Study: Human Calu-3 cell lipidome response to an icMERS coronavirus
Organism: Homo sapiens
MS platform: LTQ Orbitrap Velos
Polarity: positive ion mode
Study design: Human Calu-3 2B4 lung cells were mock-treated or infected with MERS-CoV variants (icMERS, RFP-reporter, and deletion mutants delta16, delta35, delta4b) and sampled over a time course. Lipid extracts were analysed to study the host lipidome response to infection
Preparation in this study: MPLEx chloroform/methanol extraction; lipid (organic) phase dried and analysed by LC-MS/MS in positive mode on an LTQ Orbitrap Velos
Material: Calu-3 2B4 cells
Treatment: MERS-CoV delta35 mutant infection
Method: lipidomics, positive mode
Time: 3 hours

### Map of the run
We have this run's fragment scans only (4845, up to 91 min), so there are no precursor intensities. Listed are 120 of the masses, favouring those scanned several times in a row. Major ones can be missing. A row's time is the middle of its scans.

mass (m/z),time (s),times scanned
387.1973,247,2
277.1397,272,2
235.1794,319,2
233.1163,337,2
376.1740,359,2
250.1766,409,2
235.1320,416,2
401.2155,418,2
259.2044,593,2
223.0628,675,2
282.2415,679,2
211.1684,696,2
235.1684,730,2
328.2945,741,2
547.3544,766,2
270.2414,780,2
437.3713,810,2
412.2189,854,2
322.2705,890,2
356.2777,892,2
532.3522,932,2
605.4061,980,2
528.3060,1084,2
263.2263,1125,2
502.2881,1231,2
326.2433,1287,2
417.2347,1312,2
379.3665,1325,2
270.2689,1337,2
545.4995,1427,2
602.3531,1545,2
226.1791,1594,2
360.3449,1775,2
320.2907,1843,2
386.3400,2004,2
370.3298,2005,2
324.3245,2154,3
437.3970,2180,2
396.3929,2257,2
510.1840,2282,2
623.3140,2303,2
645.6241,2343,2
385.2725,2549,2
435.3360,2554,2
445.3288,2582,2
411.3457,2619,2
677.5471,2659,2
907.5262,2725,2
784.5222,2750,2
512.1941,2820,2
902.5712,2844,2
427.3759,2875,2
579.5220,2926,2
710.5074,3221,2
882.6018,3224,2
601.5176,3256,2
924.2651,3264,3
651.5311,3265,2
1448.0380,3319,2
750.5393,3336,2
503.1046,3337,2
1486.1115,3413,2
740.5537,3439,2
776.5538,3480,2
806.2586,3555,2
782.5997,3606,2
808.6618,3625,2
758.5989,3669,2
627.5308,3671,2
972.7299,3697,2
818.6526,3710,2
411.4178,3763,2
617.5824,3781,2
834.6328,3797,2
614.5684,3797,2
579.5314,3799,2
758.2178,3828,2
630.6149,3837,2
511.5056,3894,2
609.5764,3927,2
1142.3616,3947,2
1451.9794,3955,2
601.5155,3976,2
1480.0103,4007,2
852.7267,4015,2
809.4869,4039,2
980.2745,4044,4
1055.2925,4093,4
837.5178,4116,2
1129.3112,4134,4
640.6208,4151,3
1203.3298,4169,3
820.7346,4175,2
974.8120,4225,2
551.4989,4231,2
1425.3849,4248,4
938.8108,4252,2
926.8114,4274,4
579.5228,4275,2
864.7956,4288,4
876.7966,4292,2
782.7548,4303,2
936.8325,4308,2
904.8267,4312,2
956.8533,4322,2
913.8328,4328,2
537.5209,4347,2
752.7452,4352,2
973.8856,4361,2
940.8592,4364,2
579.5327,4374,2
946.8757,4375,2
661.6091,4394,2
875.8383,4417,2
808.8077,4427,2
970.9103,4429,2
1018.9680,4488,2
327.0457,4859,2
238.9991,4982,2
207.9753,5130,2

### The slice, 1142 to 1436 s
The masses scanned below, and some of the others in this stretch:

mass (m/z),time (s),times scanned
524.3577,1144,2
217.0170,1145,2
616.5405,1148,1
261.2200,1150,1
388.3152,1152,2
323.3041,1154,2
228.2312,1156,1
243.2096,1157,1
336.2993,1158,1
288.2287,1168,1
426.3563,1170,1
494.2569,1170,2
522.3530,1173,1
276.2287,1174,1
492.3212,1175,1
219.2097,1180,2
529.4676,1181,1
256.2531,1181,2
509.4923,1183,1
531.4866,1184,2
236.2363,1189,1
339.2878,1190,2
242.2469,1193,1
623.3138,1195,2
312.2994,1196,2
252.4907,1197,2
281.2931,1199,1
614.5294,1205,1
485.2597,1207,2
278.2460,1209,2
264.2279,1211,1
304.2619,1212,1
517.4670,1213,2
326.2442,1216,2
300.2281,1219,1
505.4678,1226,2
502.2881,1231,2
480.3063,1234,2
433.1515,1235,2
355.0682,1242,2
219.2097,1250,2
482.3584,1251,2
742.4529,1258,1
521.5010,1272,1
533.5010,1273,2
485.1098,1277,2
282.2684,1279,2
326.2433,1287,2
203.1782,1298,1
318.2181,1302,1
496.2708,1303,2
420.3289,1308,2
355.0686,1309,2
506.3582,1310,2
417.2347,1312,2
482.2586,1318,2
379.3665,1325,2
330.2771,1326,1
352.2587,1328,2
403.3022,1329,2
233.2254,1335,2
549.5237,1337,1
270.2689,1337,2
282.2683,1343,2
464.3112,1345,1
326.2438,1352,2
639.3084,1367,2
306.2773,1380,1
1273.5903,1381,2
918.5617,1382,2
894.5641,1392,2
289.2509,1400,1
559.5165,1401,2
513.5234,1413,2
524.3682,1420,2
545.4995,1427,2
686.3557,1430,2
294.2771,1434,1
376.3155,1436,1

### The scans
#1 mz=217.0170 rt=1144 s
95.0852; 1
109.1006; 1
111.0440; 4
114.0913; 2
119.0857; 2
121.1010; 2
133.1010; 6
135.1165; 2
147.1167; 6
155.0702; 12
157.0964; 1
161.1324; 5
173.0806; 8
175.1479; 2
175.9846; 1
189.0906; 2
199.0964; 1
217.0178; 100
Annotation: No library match. No confident formula. By mass alone: 111.0440 C6H7O2+.

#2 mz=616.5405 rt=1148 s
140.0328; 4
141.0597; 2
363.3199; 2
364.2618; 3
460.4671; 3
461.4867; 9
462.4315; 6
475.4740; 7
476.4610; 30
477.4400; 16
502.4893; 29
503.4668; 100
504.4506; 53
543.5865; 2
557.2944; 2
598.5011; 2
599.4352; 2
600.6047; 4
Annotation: Reads as inorganic or metal-containing ion. This scan alone may not settle the call.

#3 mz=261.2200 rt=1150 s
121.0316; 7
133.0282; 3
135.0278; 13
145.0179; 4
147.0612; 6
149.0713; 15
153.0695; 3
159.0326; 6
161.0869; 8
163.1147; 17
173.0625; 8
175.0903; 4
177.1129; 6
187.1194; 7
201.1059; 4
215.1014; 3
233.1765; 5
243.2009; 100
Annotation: Ion formula probably C18H29O+. This scan alone may not settle the call. Some main peaks are unassigned, so the spectrum may be mixed.

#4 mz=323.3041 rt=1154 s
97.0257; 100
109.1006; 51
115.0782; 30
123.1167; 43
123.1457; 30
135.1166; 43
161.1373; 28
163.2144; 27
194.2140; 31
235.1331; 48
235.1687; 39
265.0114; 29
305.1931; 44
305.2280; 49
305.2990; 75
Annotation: Ion formula probably C20H39N2O+. This scan alone may not settle the call.

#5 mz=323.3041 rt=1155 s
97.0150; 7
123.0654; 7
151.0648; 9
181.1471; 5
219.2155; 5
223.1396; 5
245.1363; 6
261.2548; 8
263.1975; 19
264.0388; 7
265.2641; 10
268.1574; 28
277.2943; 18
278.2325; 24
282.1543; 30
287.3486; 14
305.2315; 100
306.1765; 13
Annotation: Ion formula probably C20H39N2O+. This scan alone may not settle the call. Some main peaks are unassigned, so the spectrum may be mixed.

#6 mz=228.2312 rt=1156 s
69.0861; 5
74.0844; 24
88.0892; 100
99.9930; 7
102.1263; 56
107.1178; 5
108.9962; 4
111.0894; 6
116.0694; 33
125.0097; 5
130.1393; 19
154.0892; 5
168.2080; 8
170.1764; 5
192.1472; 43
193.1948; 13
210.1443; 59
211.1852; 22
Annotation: Ion formula probably C14H30NO+. This scan alone may not settle the call. Some main peaks are unassigned, so the spectrum may be mixed.

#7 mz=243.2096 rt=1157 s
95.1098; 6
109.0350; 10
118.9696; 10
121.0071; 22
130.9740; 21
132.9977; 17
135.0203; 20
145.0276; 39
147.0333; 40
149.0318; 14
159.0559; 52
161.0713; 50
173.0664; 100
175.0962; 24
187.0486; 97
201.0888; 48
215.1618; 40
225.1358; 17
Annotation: Ion formula C18H27+; adduct and structure open. This scan alone may not settle the call. Some main peaks are unassigned, so the spectrum may be mixed.

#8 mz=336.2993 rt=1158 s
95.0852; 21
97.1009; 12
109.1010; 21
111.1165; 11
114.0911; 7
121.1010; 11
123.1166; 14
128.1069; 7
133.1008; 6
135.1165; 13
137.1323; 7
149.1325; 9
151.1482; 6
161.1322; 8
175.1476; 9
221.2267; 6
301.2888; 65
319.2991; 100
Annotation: C20H38N3O+; most likely C20H37N3O as [M+H]+. No structure assigned. This scan alone may not settle the call.
Annotated peaks:
- 95.0852 = C7H11+
- 97.1009 = C7H13+
- 109.1010 = C8H13+
- 111.1165 = C8H15+
- 114.0911 = C6H12NO+
- 121.1010 = C9H13+
- 123.1166 = C9H15+
- 128.1069 = C7H14NO+
- 133.1008 = C10H13+
- 135.1165 = C10H15+
- 137.1323 = C10H17+
- 149.1325 = C11H17+
- 151.1482 = C11H19+
- 161.1322 = C12H17+
- 175.1476 = C13H19+
- 221.2267 = C16H29+
- 319.2991 = C20H37N3+•

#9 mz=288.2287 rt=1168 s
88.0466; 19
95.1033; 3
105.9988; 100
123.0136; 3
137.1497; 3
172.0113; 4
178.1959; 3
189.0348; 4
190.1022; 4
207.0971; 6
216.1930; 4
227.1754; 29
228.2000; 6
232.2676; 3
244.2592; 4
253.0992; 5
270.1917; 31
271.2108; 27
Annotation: Ion formula probably C17H31NNaO+. This ion alone may not settle the call. Some main peaks are unassigned, so the spectrum may be mixed.

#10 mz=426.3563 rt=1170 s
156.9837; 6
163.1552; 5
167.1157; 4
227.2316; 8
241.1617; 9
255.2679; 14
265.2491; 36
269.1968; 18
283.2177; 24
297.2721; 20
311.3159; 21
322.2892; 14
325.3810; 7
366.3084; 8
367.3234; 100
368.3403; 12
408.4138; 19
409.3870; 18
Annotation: Ion formula probably C25H48NO4+. This scan alone may not settle the call.

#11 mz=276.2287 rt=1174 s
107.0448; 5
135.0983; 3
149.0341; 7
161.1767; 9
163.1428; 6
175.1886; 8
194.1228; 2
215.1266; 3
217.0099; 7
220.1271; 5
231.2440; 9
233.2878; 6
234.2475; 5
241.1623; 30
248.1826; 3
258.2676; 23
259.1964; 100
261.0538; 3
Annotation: Ion formula C16H31NNaO+; adduct and structure open. This ion alone may not settle the call. Some main peaks are unassigned, so the spectrum may be mixed.

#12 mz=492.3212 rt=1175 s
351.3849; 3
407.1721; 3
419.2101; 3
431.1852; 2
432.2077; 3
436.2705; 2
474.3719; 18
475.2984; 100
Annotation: Ion formula probably C28H47NO4P+. This ion alone may not settle the call.
Annotated peaks:
- 475.2984 = C28H44O4P+

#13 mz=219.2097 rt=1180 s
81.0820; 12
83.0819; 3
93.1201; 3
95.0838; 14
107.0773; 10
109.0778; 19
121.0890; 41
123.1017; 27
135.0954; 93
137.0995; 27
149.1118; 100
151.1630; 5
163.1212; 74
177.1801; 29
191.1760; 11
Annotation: Ion formula C16H27+; adduct and structure open. This scan alone may not settle the call. Some main peaks are unassigned, so the spectrum may be mixed.

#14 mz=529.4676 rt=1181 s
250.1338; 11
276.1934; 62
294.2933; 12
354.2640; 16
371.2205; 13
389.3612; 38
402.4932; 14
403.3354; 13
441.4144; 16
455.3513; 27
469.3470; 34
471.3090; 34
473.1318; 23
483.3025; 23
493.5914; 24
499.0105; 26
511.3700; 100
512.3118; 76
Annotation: Ion formula probably C32H62N2NaO2+. This ion alone may not settle the call. Some main peaks are unassigned, so the spectrum may be mixed.

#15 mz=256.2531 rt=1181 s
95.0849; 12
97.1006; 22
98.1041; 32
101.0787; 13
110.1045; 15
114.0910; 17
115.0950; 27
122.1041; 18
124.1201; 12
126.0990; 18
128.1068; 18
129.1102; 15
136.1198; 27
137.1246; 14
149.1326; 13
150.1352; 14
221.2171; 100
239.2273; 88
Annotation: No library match. No confident formula. Neutral losses: NH3 to 239.2273, H2O + NH3 to 221.2171.

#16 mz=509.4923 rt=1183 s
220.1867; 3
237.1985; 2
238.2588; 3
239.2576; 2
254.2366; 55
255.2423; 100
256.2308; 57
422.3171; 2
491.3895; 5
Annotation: Ion formula probably C32H63N2O2+. The selected precursor is its M+2 isotope peak.

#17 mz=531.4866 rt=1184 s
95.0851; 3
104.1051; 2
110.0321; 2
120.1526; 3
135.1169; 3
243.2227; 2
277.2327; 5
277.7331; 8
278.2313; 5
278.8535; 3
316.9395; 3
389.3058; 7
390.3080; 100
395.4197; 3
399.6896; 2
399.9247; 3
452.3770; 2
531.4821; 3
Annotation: Ion formula probably C34H63N2O2+. This scan alone may not settle the call. Some main peaks are unassigned, so the spectrum may be mixed.

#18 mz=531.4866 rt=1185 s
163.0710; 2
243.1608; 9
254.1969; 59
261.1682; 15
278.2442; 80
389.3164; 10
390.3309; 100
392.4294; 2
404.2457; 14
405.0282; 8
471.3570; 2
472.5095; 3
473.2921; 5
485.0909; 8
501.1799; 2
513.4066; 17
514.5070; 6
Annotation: Ion formula probably C34H63N2O2+. This scan alone may not settle the call. Some main peaks are unassigned, so the spectrum may be mixed.

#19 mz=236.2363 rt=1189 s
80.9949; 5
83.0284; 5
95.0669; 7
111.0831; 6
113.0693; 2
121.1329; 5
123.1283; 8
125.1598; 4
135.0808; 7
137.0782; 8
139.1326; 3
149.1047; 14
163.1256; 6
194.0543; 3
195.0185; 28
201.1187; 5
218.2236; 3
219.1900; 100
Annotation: Ion formula probably C16H30N+. This scan alone may not settle the call. Some main peaks are unassigned, so the spectrum may be mixed.

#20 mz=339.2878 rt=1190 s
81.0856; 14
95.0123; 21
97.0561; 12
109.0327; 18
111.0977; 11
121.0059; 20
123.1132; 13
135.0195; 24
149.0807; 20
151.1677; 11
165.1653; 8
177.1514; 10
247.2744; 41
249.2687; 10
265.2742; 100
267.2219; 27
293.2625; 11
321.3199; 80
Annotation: Ion formula C21H39O3+; adduct and structure open. This scan alone may not settle the call. Some main peaks are unassigned, so the spectrum may be mixed.

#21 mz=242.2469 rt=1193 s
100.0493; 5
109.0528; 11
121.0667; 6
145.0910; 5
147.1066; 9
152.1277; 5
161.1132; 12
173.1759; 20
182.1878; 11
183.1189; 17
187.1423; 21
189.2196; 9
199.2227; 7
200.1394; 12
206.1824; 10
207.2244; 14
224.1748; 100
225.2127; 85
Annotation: Ion formula probably C15H32NO+. This scan alone may not settle the call. Some main peaks are unassigned, so the spectrum may be mixed.

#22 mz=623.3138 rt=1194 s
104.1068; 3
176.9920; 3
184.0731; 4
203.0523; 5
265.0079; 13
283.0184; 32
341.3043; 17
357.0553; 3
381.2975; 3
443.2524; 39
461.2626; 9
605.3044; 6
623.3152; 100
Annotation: Probably LPI 18:0, C27H53O12P, as [M+Na]+.
Annotated peaks:
- 176.9920 = C3H7NaO5P+
- 203.0523 = C6H12NaO6+
- 265.0079 = C6H11NaO8P+
- 283.0184 = C6H13NaO9P+
- 341.3043 = C21H41O3+
- 357.0553 = C9H19NaO11P+
- 381.2975 = C21H42NaO4+
- 443.2524 = C21H41NaO6P+
- 461.2626 = C21H43NaO7P+
- 605.3044 = C27H51NaO11P+
- 623.3152 = C27H53NaO12P+ precursor

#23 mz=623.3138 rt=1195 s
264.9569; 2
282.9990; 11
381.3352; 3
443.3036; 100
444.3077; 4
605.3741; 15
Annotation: Tentatively the lipid LPI 18:0 (C27H53O12P, [M+Na]+). This scan alone may not settle the call.

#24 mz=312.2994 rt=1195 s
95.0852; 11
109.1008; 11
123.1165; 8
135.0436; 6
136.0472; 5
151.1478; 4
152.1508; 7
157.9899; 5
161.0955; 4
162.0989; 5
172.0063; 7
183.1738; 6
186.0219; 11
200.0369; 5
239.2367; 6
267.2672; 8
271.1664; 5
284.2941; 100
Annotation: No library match. Formula candidates: C18H38N3O+ 0.39. By mass alone: 123.1165 C9H15+, 109.1008 C8H13+, 95.0852 C7H11+.

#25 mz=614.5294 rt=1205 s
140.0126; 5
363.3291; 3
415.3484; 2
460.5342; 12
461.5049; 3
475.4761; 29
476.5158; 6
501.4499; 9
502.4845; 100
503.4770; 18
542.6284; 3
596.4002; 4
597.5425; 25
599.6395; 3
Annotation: Reads as inorganic or metal-containing ion. This scan alone may not settle the call.

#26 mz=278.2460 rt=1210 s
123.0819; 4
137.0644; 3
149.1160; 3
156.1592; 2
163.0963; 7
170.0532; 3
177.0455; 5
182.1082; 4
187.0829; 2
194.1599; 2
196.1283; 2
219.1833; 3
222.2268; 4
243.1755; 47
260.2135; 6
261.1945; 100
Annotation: Ion formula C18H32NO+; adduct and structure open. This scan alone may not settle the call. Some main peaks are unassigned, so the spectrum may be mixed.

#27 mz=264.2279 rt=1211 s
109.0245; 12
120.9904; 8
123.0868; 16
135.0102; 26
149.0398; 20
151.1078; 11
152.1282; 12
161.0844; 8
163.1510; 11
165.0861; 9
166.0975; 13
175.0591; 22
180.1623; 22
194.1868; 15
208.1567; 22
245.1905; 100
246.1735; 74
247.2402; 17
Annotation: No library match. No confident formula. By mass alone: 151.1078 C5H15N2O3+.

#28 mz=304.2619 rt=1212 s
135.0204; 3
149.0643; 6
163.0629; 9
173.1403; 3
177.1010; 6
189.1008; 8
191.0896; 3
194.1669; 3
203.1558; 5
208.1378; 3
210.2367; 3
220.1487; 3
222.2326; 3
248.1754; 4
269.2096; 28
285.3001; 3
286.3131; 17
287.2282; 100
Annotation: Ion formula probably C20H34NO+. Some main peaks are unassigned, so the spectrum may be mixed.

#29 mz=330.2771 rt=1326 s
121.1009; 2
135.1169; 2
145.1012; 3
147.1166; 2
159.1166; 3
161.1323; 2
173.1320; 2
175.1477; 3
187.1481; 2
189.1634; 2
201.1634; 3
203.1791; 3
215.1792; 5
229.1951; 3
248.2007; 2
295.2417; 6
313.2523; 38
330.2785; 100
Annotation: Ion formula C22H36NO+; adduct and structure open.
Annotated peaks:
- 121.1009 = C9H13+
- 135.1169 = C10H15+
- 145.1012 = C11H13+
- 147.1166 = C11H15+
- 159.1166 = C12H15+
- 161.1323 = C12H17+
- 173.1320 = C13H17+
- 175.1477 = C13H19+
- 187.1481 = C14H19+
- 189.1634 = C14H21+
- 201.1634 = C15H21+
- 203.1791 = C15H23+
- 215.1792 = C16H23+
- 229.1951 = C17H25+
- 248.2007 = C16H26NO+
- 295.2417 = C22H31+
- 313.2523 = C22H33O+
- 330.2785 = C22H36NO+ precursor

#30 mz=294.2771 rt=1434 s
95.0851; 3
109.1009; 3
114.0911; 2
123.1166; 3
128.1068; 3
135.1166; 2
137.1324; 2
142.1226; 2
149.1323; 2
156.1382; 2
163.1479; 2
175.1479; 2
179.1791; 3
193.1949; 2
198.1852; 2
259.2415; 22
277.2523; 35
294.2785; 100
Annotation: Ion formula C19H36NO+; adduct and structure open.
Annotated peaks:
- 95.0851 = C7H11+
- 109.1009 = C8H13+
- 114.0911 = C6H12NO+
- 123.1166 = C9H15+
- 128.1068 = C7H14NO+
- 135.1166 = C10H15+
- 137.1324 = C10H17+
- 142.1226 = C8H16NO+
- 149.1323 = C11H17+
- 156.1382 = C9H18NO+
- 163.1479 = C12H19+
- 179.1791 = C13H23+
- 193.1949 = C14H25+
- 198.1852 = C12H24NO+
- 259.2415 = C19H31+
- 277.2523 = C19H33O+
- 294.2785 = C19H36NO+ precursor

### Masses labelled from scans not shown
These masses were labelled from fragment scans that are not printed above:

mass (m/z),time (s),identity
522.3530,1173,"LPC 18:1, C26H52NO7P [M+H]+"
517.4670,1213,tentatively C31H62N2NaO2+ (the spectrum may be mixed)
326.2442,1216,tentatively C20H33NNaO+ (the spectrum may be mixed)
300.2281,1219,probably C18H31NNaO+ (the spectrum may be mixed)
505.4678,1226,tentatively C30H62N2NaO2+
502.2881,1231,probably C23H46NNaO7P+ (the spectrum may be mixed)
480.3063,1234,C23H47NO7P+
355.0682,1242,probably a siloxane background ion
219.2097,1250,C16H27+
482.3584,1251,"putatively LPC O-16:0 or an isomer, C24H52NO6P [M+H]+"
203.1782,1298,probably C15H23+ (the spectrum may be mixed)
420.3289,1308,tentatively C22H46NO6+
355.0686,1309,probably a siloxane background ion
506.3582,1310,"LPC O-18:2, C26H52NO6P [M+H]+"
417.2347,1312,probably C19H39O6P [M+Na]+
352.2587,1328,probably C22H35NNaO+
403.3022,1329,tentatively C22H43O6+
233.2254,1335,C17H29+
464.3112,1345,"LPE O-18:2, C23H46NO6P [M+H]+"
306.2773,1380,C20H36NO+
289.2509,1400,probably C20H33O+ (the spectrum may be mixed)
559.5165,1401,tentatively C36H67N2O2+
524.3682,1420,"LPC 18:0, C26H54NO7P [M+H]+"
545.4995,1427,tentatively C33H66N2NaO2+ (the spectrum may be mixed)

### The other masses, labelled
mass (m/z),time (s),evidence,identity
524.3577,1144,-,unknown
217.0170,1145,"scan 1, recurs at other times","unknown (perhaps background, or a peak's tail)"
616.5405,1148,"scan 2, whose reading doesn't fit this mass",unknown
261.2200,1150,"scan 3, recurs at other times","tentatively C18H29O+ (the spectrum may be mixed) (perhaps background, or a peak's tail)"
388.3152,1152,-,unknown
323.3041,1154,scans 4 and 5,tentatively C20H39N2O+
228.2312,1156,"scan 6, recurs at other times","tentatively C14H30NO+ (the spectrum may be mixed) (perhaps background, or a peak's tail)"
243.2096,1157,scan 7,probably C18H27+ (the spectrum may be mixed)
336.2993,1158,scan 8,probably C20H37N3O [M+H]+
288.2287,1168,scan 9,tentatively C17H31NNaO+ (the spectrum may be mixed)
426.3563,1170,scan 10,tentatively C25H48NO4+
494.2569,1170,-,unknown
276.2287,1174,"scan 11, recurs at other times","probably C16H31NNaO+ (the spectrum may be mixed) (perhaps background, or a peak's tail)"
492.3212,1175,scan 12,tentatively C28H47NO4P+
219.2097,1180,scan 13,probably C16H27+ (the spectrum may be mixed)
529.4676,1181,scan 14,tentatively C32H62N2NaO2+ (the spectrum may be mixed)
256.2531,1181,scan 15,unknown
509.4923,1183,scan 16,perhaps an isotope peak of C32H63N2O2+
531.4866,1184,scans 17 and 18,tentatively C34H63N2O2+ (the spectrum may be mixed)
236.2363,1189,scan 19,tentatively C16H30N+ (the spectrum may be mixed)
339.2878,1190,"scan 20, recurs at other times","probably C21H39O3+ (the spectrum may be mixed) (perhaps background, or a peak's tail)"
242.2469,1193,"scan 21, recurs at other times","tentatively C15H32NO+ (the spectrum may be mixed) (perhaps background, or a peak's tail)"
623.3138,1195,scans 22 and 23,"likely LPI 18:0, C27H53O12P [M+Na]+"
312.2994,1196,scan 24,unknown
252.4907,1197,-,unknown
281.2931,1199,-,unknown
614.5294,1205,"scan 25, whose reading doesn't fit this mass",unknown
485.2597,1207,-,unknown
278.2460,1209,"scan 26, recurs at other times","probably C18H32NO+ (the spectrum may be mixed) (perhaps background, or a peak's tail)"
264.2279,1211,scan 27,unknown
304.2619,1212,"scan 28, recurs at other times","tentatively C20H34NO+ (the spectrum may be mixed) (perhaps background, or a peak's tail)"
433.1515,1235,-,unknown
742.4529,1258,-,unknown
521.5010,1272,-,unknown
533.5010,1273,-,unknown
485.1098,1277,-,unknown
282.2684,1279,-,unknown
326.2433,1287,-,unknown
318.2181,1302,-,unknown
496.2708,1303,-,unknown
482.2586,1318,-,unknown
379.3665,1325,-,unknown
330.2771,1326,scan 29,C22H36NO+
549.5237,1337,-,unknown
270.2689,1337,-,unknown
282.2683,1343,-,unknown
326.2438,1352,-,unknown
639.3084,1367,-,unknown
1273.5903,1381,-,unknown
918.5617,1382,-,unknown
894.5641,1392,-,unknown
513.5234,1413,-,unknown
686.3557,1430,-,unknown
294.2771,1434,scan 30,C19H36NO+
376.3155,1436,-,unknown